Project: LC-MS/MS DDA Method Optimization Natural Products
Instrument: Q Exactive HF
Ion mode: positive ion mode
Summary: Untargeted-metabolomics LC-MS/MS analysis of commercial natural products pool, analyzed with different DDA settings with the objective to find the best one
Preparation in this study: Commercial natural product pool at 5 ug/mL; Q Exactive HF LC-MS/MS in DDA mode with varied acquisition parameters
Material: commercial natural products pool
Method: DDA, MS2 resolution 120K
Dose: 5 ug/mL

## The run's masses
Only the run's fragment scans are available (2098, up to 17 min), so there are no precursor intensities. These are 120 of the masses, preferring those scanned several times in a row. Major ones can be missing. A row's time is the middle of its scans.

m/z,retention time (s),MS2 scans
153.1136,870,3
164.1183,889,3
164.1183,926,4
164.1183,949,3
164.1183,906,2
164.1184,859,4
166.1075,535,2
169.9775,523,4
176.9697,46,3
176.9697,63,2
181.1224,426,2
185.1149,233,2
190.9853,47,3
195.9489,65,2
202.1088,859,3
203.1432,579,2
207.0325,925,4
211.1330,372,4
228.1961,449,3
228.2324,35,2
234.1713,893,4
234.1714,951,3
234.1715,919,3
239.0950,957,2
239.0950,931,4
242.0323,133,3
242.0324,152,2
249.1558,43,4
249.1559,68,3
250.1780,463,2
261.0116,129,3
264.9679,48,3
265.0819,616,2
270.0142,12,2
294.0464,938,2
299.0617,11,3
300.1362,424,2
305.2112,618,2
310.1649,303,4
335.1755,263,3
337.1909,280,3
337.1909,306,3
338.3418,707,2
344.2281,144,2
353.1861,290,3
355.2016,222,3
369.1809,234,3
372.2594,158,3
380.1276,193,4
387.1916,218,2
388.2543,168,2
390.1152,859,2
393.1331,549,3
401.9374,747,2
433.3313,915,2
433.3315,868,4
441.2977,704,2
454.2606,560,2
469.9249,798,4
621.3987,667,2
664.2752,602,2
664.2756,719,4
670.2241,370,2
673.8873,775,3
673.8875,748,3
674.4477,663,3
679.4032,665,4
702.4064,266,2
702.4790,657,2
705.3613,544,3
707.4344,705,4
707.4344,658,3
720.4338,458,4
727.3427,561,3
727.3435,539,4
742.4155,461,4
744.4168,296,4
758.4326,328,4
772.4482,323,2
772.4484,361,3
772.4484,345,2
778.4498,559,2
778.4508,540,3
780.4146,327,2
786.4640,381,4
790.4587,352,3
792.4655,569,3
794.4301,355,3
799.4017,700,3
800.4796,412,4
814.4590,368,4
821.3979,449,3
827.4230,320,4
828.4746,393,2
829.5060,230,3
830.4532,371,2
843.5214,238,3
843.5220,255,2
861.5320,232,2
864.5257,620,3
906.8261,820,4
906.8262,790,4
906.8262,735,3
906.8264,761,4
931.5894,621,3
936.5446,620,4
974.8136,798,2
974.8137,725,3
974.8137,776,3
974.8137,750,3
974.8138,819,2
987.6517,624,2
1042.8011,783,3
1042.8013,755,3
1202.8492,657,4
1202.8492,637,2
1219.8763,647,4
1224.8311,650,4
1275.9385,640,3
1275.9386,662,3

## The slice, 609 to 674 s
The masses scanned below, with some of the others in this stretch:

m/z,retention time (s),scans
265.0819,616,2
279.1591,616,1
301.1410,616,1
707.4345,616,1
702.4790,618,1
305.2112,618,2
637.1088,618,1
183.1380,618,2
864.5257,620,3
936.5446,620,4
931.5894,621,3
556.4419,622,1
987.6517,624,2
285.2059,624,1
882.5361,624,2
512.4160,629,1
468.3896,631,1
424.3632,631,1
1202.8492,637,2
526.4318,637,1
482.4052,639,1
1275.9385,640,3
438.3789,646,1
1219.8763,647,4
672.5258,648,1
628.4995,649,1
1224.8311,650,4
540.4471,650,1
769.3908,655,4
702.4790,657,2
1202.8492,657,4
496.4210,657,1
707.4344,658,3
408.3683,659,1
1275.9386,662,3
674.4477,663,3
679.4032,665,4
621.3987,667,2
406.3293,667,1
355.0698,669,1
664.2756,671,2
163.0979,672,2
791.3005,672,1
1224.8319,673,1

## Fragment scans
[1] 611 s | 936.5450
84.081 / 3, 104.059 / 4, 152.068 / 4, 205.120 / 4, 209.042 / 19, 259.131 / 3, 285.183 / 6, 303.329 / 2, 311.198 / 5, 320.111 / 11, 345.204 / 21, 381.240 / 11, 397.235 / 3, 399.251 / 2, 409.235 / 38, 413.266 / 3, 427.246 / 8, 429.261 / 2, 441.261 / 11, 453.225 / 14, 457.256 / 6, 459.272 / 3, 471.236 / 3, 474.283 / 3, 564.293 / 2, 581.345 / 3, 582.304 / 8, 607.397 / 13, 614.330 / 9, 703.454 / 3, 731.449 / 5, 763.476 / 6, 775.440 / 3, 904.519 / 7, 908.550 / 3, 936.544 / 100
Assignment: Ion formula C51H79NNaO13+; adduct and structure open.
Peaks: 84.081 = C5H10N+; 152.068 = C6H11NNaO2+; 205.120 = C11H18NaO2+; 209.042 = C8H10NaO5+; 259.131 = C14H20NaO3+; 285.183 = C17H26NaO2+; 311.198 = C19H28NaO2+; 320.111 = C14H19NNaO6+; 345.204 = C19H30NaO4+; 381.240 = C23H34NaO3+; 397.235 = C23H34NaO4+; 399.251 = C23H36NaO4+; 409.235 = C24H34NaO4+; 413.266 = C24H38NaO4+; 427.246 = C24H36NaO5+; 429.261 = C24H38NaO5+; 441.261 = C25H38NaO5+; 453.225 = C25H34NaO6+; 457.256 = C25H38NaO6+; 459.272 = C25H40NaO6+; 471.236 = C25H36NaO7+; 474.283 = C25H41NNaO6+; 564.293 = C31H43NNaO7+; 581.345 = C33H50NaO7+; 582.304 = C31H45NNaO8+; 607.397 = C36H56NaO6+; 614.330 = C32H49NNaO9+; 703.454 = C42H64NaO7+; 731.449 = C43H64NaO8+; 763.476 = C44H68NaO9+; 775.440 = C44H64NaO10+; 904.519 = C50H75NNaO12+ (loss of CH4O); 908.550 = C50H79NNaO12+ (loss of CO); 936.544 = precursor

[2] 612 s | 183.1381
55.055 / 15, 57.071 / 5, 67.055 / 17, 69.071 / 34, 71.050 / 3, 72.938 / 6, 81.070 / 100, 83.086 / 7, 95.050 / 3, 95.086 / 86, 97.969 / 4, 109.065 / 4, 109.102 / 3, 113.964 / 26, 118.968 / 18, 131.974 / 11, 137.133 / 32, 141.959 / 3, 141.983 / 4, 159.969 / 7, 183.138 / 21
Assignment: Ion C11H19O2+, likely [M+H]+ of C11H18O2; structure open.
Peaks: 55.055 = C4H7+; 57.071 = C4H9+; 67.055 = C5H7+; 69.071 = C5H9+; 81.070 = C6H9+; 83.086 = C6H11+; 95.086 = C7H11+ (loss of C4H8O2); 109.065 = C7H9O+ (loss of C4H10O); 137.133 = C10H17+ (loss of CH2O2); 183.138 = precursor

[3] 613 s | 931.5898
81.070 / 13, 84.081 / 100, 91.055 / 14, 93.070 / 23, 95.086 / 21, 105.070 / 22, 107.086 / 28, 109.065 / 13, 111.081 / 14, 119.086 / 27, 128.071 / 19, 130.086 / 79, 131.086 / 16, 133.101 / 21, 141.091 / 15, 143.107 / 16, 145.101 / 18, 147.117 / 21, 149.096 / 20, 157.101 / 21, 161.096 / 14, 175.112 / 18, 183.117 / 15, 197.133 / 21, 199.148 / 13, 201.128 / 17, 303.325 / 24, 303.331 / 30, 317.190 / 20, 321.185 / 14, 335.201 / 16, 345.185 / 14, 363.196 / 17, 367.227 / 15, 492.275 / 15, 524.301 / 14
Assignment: Ion C51H83N2O13+, likely [M+NH4]+ of C51H79NO13; structure open.
Possible structures for C51H79NO13 [M+NH4]+ (probability): Rapamycin, COC1CC2CCC(C)C(O)(O2)C(=O)C(=O)N2CCCCC2C(=O)OC(C(C)CC2CCC(O)C(OC)C2)CC(=O)C(C)C=C(C)C(O)C(OC)C(=O)C(C)CC(C)C=CC=CC=C1C (19%); Seco Rapamycin, COC(CC1CCC(C)C(O)(C(=O)C(=O)N2CCCCC2C(=O)O)O1)C(C)=CC=CC=CC(C)CC(C)C(=O)C(OC)C(O)C(C)=CC(C)C(=O)C=CC(C)CC1CCC(O)C(OC)C1 (9%); COCC(=O)C(C)CC(C)C=CC=CC=C(C)C(CC1CCC(C)C(O)(C(=O)C(=O)N2CCCCC2C(=O)OC(CC(=O)C(C)=CC(C)C=O)C(C)CC2CCC(O)C(OC)C2)O1)OC (7%); COC(CC1CCC(C)C(O)(C(=O)C(=O)N2CCCCC2C(=O)O)O1)C(C)=CC=CC=CC(C)CC(C)C(=O)C(OC)C(O)C(C)=CC(C)C(=O)C=CC(C)CC1CCC(OC)C(O)C1 (4%); something else (61%)
Peaks: 81.070 = C6H9+; 84.081 = C5H10N+; 91.055 = C7H7+; 93.070 = C7H9+; 95.086 = C7H11+; 105.070 = C8H9+; 107.086 = C8H11+; 109.065 = C7H9O+; 111.081 = C7H11O+; 119.086 = C9H11+; 128.071 = C6H10NO2+; 130.086 = C6H12NO2+; 131.086 = C10H11+; 133.101 = C10H13+; 141.091 = C8H13O2+; 143.107 = C8H15O2+; 145.101 = C11H13+; 147.117 = C11H15+; 149.096 = C10H13O+; 157.101 = C12H13+; 161.096 = C11H13O+; 175.112 = C12H15O+; 183.117 = C14H15+; 197.133 = C15H17+; 199.148 = C15H19+; 201.128 = C14H17O+; 317.190 = C23H25O+; 321.185 = C22H25O2+; 335.201 = C23H27O2+; 345.185 = C24H25O2+; 363.196 = C24H27O3+; 367.227 = C24H31O3+; 492.275 = C30H38NO5+; 524.301 = C31H42NO6+

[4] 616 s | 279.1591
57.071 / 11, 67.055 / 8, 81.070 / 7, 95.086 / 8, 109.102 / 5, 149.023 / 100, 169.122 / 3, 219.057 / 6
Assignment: [M+H]+ of C16H22O4; a weak lead is Dibutyl phthalate, CCCCOC(=O)c1ccccc1C(=O)OCCCC or something close to it. Class: Benzene and substituted derivatives.
Peaks: 57.071 = C4H9+; 67.055 = C5H7+; 81.070 = C6H9+; 95.086 = C7H11+; 109.102 = C8H13+; 149.023 = C8H5O3+

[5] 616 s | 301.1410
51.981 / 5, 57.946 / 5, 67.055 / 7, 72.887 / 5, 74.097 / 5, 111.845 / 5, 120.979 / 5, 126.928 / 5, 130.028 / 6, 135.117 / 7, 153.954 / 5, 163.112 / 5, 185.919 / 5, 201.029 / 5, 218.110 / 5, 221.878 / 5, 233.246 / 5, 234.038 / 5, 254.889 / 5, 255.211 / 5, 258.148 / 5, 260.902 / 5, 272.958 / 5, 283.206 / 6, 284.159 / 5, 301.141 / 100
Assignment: Elutes with scan 4, and together they fit one molecule, C16H22O4, as [M+H]+ there and [M+Na]+ here. The ion is then C16H22NaO4+.

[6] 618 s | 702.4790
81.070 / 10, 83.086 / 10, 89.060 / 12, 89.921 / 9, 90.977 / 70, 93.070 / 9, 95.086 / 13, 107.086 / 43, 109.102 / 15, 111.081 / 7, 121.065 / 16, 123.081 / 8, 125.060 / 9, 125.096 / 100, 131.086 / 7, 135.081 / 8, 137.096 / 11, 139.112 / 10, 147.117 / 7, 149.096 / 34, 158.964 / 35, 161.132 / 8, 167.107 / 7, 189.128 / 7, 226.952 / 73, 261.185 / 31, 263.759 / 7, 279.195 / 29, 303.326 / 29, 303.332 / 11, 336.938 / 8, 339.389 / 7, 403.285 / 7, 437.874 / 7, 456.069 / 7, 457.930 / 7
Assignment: Ion C37H68NO11+, likely [M+NH4]+ of C37H64O11; structure open.
Possible structures for C37H64O11 [M+NH4]+ (probability): CCC1(C2OC(C3OC(O)(CO)C(C)CC3C)CC2C)CCC(C2(C)CCC3(CC(O)C(C)C(C(C)C(OC)C(C)C(=O)OC)O3)O2)O1 (19%); CCC1(C2OC(C3OC(O)(CO)C(C)CC3C)CC2C)CCC(C2(C)CCC3(CC(OC)C(C)C(C(C)C(OC)C(C)C(=O)O)O3)O2)O1 (9%); CCC1(C2OC(C3OC(O)(CO)C(C)CC3C)CC2C)CCC(C2(C)CCC3(CC(O)C(C)C(C(C)C(CCCC(=O)O)OC)O3)O2)O1 (6%); CCC1(C2OC(C3OC(CO)(OC)C(C)CC3C)CC2C)CCC(C2(C)CCC3(CC(O)C(C)C(C(C)C(OC)C(C)C(=O)O)O3)O2)O1 (5%); CCC1(C2CCC(CC)(C3OC(C4OC(O)(CO)C(C)CC4C)CC3C)O2)CCC2(CC(O)C(C)C(C(C)C(OC)C(C)C(=O)O)O2)O1 (5%); something else (56%)
Peaks: 81.070 = C6H9+; 83.086 = C6H11+; 93.070 = C7H9+; 95.086 = C7H11+; 107.086 = C8H11+; 109.102 = C8H13+; 111.081 = C7H11O+; 121.065 = C8H9O+; 123.081 = C8H11O+; 125.060 = C7H9O2+; 125.096 = C8H13O+; 131.086 = C10H11+; 135.081 = C9H11O+; 137.096 = C9H13O+; 139.112 = C9H15O+; 147.117 = C11H15+; 149.096 = C10H13O+; 161.132 = C12H17+; 167.107 = C10H15O2+; 189.128 = C13H17O+; 261.185 = C17H25O2+; 279.195 = C17H27O3+

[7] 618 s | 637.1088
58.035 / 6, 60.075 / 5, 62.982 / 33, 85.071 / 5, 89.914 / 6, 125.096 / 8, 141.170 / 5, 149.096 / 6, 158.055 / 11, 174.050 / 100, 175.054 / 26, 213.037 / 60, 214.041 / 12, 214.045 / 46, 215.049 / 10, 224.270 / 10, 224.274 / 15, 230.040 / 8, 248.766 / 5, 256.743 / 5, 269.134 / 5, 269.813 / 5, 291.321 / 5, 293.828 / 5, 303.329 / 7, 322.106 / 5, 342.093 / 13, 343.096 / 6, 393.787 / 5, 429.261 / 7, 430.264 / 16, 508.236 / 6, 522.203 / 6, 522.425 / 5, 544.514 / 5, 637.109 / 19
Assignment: By mass alone: 149.096 C10H13O+, 125.096 C8H13O+.

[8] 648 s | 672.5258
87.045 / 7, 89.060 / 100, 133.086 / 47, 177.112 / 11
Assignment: [M+NH4]+ of C34H70O11; probably CCCCCCCCCCCCCCOCCOCCOCCOCCOCCOCCOCCOCCOCCOCCO or a near isomer. Class: Organooxygen compounds.
Peaks: 87.045 = C4H7O2+; 89.060 = C4H9O2+; 133.086 = C6H13O3+; 177.112 = C8H17O4+

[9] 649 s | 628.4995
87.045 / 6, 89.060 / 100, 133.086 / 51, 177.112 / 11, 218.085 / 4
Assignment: [M+NH4]+ of C32H66O10; a weak lead is CCCCCCCCCCCCCCOCCOCCOCCOCCOCCOCCOCCOCCOCCO or something close to it. Class: Organooxygen compounds.
Peaks: 87.045 = C4H7O2+; 89.060 = C4H9O2+; 133.086 = C6H13O3+; 177.112 = C8H17O4+

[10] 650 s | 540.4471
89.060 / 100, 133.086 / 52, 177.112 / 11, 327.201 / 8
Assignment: [M+NH4]+ of C28H58O8; a weak lead is CCCCCCCCCCCCCCOCCOCCOCCOCCOCCOCCOCCO or something close to it. Class: Organooxygen compounds.
Peaks: 327.201 = C14H31O8+

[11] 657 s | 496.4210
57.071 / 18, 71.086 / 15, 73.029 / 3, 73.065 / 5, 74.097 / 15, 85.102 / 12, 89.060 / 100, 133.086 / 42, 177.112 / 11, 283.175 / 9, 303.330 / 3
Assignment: [M+NH4]+ of C26H54O7; a weak lead is 3,6,9,12,15,18-Hexaoxadotriacontan-1-ol, CCCCCCCCCCCCCCOCCOCCOCCOCCOCCOCCO or something close to it. Class: Organooxygen compounds.
Peaks: 57.071 = C4H9+; 71.086 = C5H11+; 73.065 = C4H9O+; 85.102 = C6H13+; 283.175 = C12H27O7+

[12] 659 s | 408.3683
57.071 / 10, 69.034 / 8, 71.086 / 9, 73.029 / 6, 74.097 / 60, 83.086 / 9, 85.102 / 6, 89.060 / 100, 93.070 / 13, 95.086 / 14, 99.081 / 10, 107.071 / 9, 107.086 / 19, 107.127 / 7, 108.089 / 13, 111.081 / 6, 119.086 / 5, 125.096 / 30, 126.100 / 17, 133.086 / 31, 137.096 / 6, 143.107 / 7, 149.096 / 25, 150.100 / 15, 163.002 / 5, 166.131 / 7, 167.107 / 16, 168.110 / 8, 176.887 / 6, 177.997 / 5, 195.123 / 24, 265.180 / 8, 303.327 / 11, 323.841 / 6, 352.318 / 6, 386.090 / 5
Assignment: Ion formula probably C22H50NO5+.
Peaks: 57.071 = C4H9+; 69.034 = C4H5O+; 71.086 = C5H11+; 73.029 = C3H5O2+; 83.086 = C6H11+; 85.102 = C6H13+; 93.070 = C7H9+; 95.086 = C7H11+; 99.081 = C6H11O+; 107.071 = C4H11O3+; 107.086 = C8H11+; 111.081 = C7H11O+; 119.086 = C9H11+; 125.096 = C8H13O+; 137.096 = C9H13O+; 143.107 = C8H15O2+; 149.096 = C10H13O+; 167.107 = C10H15O2+; 195.123 = C8H19O5+

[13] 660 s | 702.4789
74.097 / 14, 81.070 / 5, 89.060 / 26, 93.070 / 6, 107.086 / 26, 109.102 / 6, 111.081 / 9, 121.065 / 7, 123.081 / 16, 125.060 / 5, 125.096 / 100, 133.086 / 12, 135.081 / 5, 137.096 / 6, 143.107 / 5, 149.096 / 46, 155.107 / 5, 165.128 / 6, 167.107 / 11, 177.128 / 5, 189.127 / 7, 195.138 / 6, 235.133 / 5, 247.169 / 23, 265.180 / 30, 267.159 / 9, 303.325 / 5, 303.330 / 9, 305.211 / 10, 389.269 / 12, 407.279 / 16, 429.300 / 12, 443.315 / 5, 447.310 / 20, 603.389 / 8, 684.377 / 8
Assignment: Ion C37H68NO11+, likely [M+NH4]+ of C37H64O11; structure open. Class: Fatty Acyls.
Possible structures for C37H64O11 [M+NH4]+ (probability): CCC1(C2OC(C3OC(O)(CO)C(C)CC3C)CC2C)CCC(C2(C)CCC3(CC(O)C(C)C(C(C)C(OC)C(C)C(=O)OC)O3)O2)O1 (4%); CCC1(C2OC(C3OC(CO)(OC)C(C)CC3C)CC2C)CCC(C2(C)CCC3(CC(O)C(C)C(C(C)C(OC)C(C)C(=O)O)O3)O2)O1 (4%); CCC1(C2CCC(CC)(C3OC(C4OC(O)(CO)C(C)CC4C)CC3C)O2)CCC2(CC(O)C(C)C(C(C)C(OC)C(C)C(=O)O)O2)O1 (4%); something else (88%)
Peaks: 81.070 = C6H9+; 93.070 = C7H9+; 107.086 = C8H11+; 109.102 = C8H13+; 111.081 = C7H11O+; 121.065 = C8H9O+; 123.081 = C8H11O+; 125.060 = C7H9O2+; 125.096 = C8H13O+; 135.081 = C9H11O+; 137.096 = C9H13O+; 143.107 = C8H15O2+; 149.096 = C10H13O+; 155.107 = C9H15O2+; 165.128 = C11H17O+; 167.107 = C10H15O2+; 177.128 = C12H17O+; 189.127 = C13H17O+; 195.138 = C12H19O2+; 235.133 = C14H19O3+; 247.169 = C16H23O2+; 265.180 = C16H25O3+; 267.159 = C15H23O4+; 305.211 = C19H29O3+; 407.279 = C24H39O5+; 603.389 = C35H55O8+

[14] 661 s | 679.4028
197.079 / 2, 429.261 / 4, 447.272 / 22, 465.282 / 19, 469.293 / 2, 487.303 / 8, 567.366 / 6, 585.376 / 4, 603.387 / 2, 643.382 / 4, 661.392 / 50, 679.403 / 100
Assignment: [M+Na]+ of C35H60O11; a weak lead is Monensin B, COC(C(C)C(=O)O)C(C)C1OC2(CCC(C)(C3CCC(C)(C4OC(C5OC(O)(CO)C(C)CC5C)CC4C)O3)O2)CC(O)C1C or something close to it. Class: Fatty Acyls.
Possible structures for C35H60O11 [M+Na]+ (probability): Monensin B, COC(C(C)C(=O)O)C(C)C1OC2(CCC(C)(C3CCC(C)(C4OC(C5OC(O)(CO)C(C)CC5C)CC4C)O3)O2)CC(O)C1C (43%); something else (57%)
Peaks: 429.261 = C24H38NaO5+; 447.272 = C24H40NaO6+; 465.282 = C24H42NaO7+; 469.293 = C27H42NaO5+; 487.303 = C27H44NaO6+; 585.376 = C33H54NaO7+ (loss of C2H6O4); 661.392 = C35H58NaO10+ (loss of H2O); 679.403 = precursor

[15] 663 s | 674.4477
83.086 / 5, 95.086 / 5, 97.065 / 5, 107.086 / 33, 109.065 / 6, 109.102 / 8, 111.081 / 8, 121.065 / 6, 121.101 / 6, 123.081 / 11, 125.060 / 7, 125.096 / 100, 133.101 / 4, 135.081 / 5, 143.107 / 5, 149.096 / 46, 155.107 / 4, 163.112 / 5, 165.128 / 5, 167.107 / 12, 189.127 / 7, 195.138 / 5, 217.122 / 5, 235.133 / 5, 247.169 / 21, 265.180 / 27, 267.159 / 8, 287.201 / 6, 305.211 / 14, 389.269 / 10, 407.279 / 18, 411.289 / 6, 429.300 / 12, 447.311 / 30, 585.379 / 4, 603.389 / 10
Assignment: Appears at about the same time as scan 14, and together they fit one molecule, C35H60O11, as [M+Na]+ there and [M+NH4]+ here. [M+NH4]+ of C35H60O11; a weak lead is Monensin B, COC(C(C)C(=O)O)C(C)C1OC2(CCC(C)(C3CCC(C)(C4OC(C5OC(O)(CO)C(C)CC5C)CC4C)O3)O2)CC(O)C1C or something close to it. Class: Fatty Acyls.
Possible structures for C35H60O11 [M+NH4]+ (probability): Monensin B, COC(C(C)C(=O)O)C(C)C1OC2(CCC(C)(C3CCC(C)(C4OC(C5OC(O)(CO)C(C)CC5C)CC4C)O3)O2)CC(O)C1C (42%); CCC1(C2OC(C3OC(O)(CO)C(C)CC3C)CC2C)CCC(C2(C)CCC3(CC(O)C(C)C(C(C)C(O)C(C)C(=O)O)O3)O2)O1 (5%); something else (53%)
Peaks: 83.086 = C6H11+; 95.086 = C7H11+; 97.065 = C6H9O+; 107.086 = C8H11+; 109.065 = C7H9O+; 109.102 = C8H13+; 111.081 = C7H11O+; 121.065 = C8H9O+; 121.101 = C9H13+; 123.081 = C8H11O+; 125.060 = C7H9O2+; 125.096 = C8H13O+; 133.101 = C10H13+; 135.081 = C9H11O+; 143.107 = C8H15O2+; 149.096 = C10H13O+; 155.107 = C9H15O2+; 163.112 = C11H15O+; 165.128 = C11H17O+; 167.107 = C10H15O2+; 189.127 = C13H17O+; 195.138 = C12H19O2+; 217.122 = C14H17O2+; 235.133 = C14H19O3+; 247.169 = C16H23O2+; 265.180 = C16H25O3+; 267.159 = C15H23O4+; 287.201 = C19H27O2+; 305.211 = C19H29O3+; 407.279 = C24H39O5+; 585.379 = C35H53O7+; 603.389 = C35H55O8+

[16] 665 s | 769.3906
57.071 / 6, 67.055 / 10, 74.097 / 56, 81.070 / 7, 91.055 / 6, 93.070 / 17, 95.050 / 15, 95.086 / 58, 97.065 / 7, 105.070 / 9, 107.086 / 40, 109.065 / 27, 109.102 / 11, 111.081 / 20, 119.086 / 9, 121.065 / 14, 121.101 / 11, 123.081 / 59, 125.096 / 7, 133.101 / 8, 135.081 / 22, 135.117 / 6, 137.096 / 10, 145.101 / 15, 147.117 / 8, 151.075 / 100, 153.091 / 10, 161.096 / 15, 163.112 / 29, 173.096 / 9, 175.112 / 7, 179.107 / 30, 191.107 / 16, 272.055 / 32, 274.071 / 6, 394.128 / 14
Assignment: Ion C41H57N2O12+, likely [M+H]+ of C41H56N2O12; structure open.
Possible structures for C41H56N2O12 [M+H]+ (probability): CCN(CC)C(=O)COc1cc2c(O)c3c(O)c(C)c4c(c13)C(=O)C(C)(OC=CC(OC)C(C)C(O)C(C)C(O)C(C)C(O)C(C)C=CC=C(C)C(=O)N2)O4 (29%); CCCNCc1c2c(O)c3c(O)c(C)c4c(c3c1O)C(=O)C(C)(OC=CC(OC)C(C)C(OC(C)=O)C(C)C(O)C(C)C(O)C(C)C=CC=C(C)C(=O)N2)O4 (7%); something else (64%)
Peaks: 57.071 = C4H9+; 67.055 = C5H7+; 74.097 = C4H12N+; 81.070 = C6H9+; 91.055 = C7H7+; 93.070 = C7H9+; 95.050 = C6H7O+; 95.086 = C7H11+; 97.065 = C6H9O+; 105.070 = C8H9+; 107.086 = C8H11+; 109.065 = C7H9O+; 109.102 = C8H13+; 111.081 = C7H11O+; 119.086 = C9H11+; 121.065 = C8H9O+; 121.101 = C9H13+; 123.081 = C8H11O+; 125.096 = C8H13O+; 133.101 = C10H13+; 135.081 = C9H11O+; 135.117 = C10H15+; 137.096 = C9H13O+; 145.101 = C11H13+; 147.117 = C11H15+; 151.075 = C9H11O2+; 153.091 = C9H13O2+; 161.096 = C11H13O+; 163.112 = C11H15O+; 173.096 = C12H13O+; 175.112 = C12H15O+; 179.107 = C11H15O2+; 191.107 = C12H15O2+; 272.055 = C14H10NO5+; 274.071 = C14H12NO5+; 394.128 = C22H20NO6+

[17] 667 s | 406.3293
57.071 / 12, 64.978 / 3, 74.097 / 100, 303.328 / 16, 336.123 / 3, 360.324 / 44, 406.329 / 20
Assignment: Ion formula probably C23H45NNaO3+. A better scan would help confirm this.
Possible structures for C23H45NO3 [M+Na]+ (probability): Serinolamide A, CCCCCCCCCCCCCC=CCCC(=O)N(C)C(CO)COC (21%); something else (79%)
Peaks: 57.071 = C4H9+; 74.097 = C4H12N+; 360.324 = C22H43NNaO+ (loss of CH2O2); 406.329 = precursor

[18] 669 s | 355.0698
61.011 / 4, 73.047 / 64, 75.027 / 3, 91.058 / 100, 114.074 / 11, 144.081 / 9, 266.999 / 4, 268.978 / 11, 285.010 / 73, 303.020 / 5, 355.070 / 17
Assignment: Likely siloxane background ion.

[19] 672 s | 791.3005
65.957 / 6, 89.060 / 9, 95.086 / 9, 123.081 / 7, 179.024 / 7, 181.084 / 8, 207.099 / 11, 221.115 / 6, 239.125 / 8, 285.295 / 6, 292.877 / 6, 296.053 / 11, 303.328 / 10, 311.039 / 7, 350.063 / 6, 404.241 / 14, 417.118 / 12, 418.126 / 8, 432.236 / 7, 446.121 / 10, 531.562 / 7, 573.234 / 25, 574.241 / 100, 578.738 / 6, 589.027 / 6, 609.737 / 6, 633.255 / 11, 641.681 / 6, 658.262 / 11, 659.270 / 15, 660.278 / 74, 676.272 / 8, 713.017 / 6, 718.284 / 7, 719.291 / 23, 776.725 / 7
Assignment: By mass alone: 123.081 C8H11O+, 95.086 C7H11+, 89.060 C4H9O2+.

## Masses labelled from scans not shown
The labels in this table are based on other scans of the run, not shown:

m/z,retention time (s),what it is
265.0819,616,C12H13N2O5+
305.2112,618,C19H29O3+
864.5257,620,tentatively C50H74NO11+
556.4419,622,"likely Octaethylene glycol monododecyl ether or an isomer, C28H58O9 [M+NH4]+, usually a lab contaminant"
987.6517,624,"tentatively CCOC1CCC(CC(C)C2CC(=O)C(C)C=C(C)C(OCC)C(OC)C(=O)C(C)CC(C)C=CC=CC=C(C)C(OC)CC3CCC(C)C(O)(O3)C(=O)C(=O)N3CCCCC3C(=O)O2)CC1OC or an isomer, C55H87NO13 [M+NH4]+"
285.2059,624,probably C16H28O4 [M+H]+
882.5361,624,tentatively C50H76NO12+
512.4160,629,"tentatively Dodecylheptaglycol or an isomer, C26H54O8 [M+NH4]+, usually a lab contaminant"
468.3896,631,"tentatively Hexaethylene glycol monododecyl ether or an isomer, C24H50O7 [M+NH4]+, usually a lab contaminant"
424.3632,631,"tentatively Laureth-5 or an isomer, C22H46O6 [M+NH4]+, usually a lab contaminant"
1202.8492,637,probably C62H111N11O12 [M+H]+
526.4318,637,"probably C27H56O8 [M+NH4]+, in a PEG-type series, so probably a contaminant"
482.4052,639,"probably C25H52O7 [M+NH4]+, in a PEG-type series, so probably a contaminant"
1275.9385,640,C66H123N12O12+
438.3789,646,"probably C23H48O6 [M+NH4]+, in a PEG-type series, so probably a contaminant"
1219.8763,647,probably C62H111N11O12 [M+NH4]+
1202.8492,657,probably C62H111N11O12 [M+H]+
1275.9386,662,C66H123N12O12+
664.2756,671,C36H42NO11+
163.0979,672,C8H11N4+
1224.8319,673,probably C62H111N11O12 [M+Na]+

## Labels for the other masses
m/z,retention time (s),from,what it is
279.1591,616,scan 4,"tentatively Dibutyl phthalate or an isomer, C16H22O4 [M+H]+, usually a lab contaminant"
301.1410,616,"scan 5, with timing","probably [M+Na]+ of the molecule that gives 279.1591 (tentatively Dibutyl phthalate or an isomer), usually a lab contaminant"
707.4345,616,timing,probably [M+Na]+ of the molecule that gives 702.4790 (C37H64O11)
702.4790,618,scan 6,probably C37H64O11 [M+NH4]+
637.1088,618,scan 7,unlabelled
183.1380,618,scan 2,probably C11H18O2 [M+H]+
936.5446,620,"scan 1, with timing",probably [M+Na]+ of the molecule that gives 931.5894 (C51H79NO13)
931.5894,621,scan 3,probably C51H79NO13 [M+NH4]+
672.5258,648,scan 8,"likely CCCCCCCCCCCCCCOCCOCCOCCOCCOCCOCCOCCOCCOCCOCCO or an isomer, C34H70O11 [M+NH4]+, usually a lab contaminant"
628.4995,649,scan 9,"tentatively CCCCCCCCCCCCCCOCCOCCOCCOCCOCCOCCOCCOCCOCCO or an isomer, C32H66O10 [M+NH4]+, usually a lab contaminant"
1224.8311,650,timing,probably [M+Na]+ of the molecule that gives 1219.8763 (C62H111N11O12)
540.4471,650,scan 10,"tentatively CCCCCCCCCCCCCCOCCOCCOCCOCCOCCOCCOCCO or an isomer, C28H58O8 [M+NH4]+, usually a lab contaminant"
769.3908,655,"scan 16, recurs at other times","probably C41H56N2O12 [M+H]+ (perhaps background, or a peak's tail)"
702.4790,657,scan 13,probably C37H64O11 [M+NH4]+
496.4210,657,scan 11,"tentatively 3,6,9,12,15,18-Hexaoxadotriacontan-1-ol or an isomer, C26H54O7 [M+NH4]+, usually a lab contaminant"
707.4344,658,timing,probably [M+Na]+ of the molecule that gives 702.4790 (C37H64O11)
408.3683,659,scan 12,tentatively C22H50NO5+
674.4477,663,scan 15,"tentatively Monensin B or an isomer, C35H60O11 [M+NH4]+"
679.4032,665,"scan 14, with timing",probably [M+Na]+ of the molecule that gives 674.4477 (tentatively Monensin B or an isomer)
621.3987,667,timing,probably [M+H-2H2O]+ of the molecule that gives 674.4477 (tentatively Monensin B or an isomer)
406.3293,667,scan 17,tentatively C23H45NNaO3+
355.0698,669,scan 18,probably a siloxane background ion
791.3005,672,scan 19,unlabelled

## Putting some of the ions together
- At 616 s, 2 masses probably come from one molecule, tentatively Dibutyl phthalate or an isomer (C16H22O4), usually a lab contaminant: 279.1591 [M+H]+ and 301.1410 [M+Na]+.
- At 618 s, 2 masses probably come from one molecule, C37H64O11: 702.4790 [M+NH4]+ and 707.4345 [M+Na]+.
- At 621 s, 2 masses probably come from one molecule, C51H79NO13: 931.5894 [M+NH4]+ and 936.5446 [M+Na]+.
- At 647 s, 2 masses probably come from one molecule, C62H111N11O12: 1219.8763 [M+NH4]+ and 1224.8311 [M+Na]+.
- At 657 s, 2 masses probably come from one molecule, C37H64O11: 702.4790 [M+NH4]+ and 707.4344 [M+Na]+.
- At 663 s, 3 masses probably come from one molecule, tentatively Monensin B or an isomer (C35H60O11): 674.4477 [M+NH4]+, 679.4032 [M+Na]+ and 621.3987 [M+H-2H2O]+.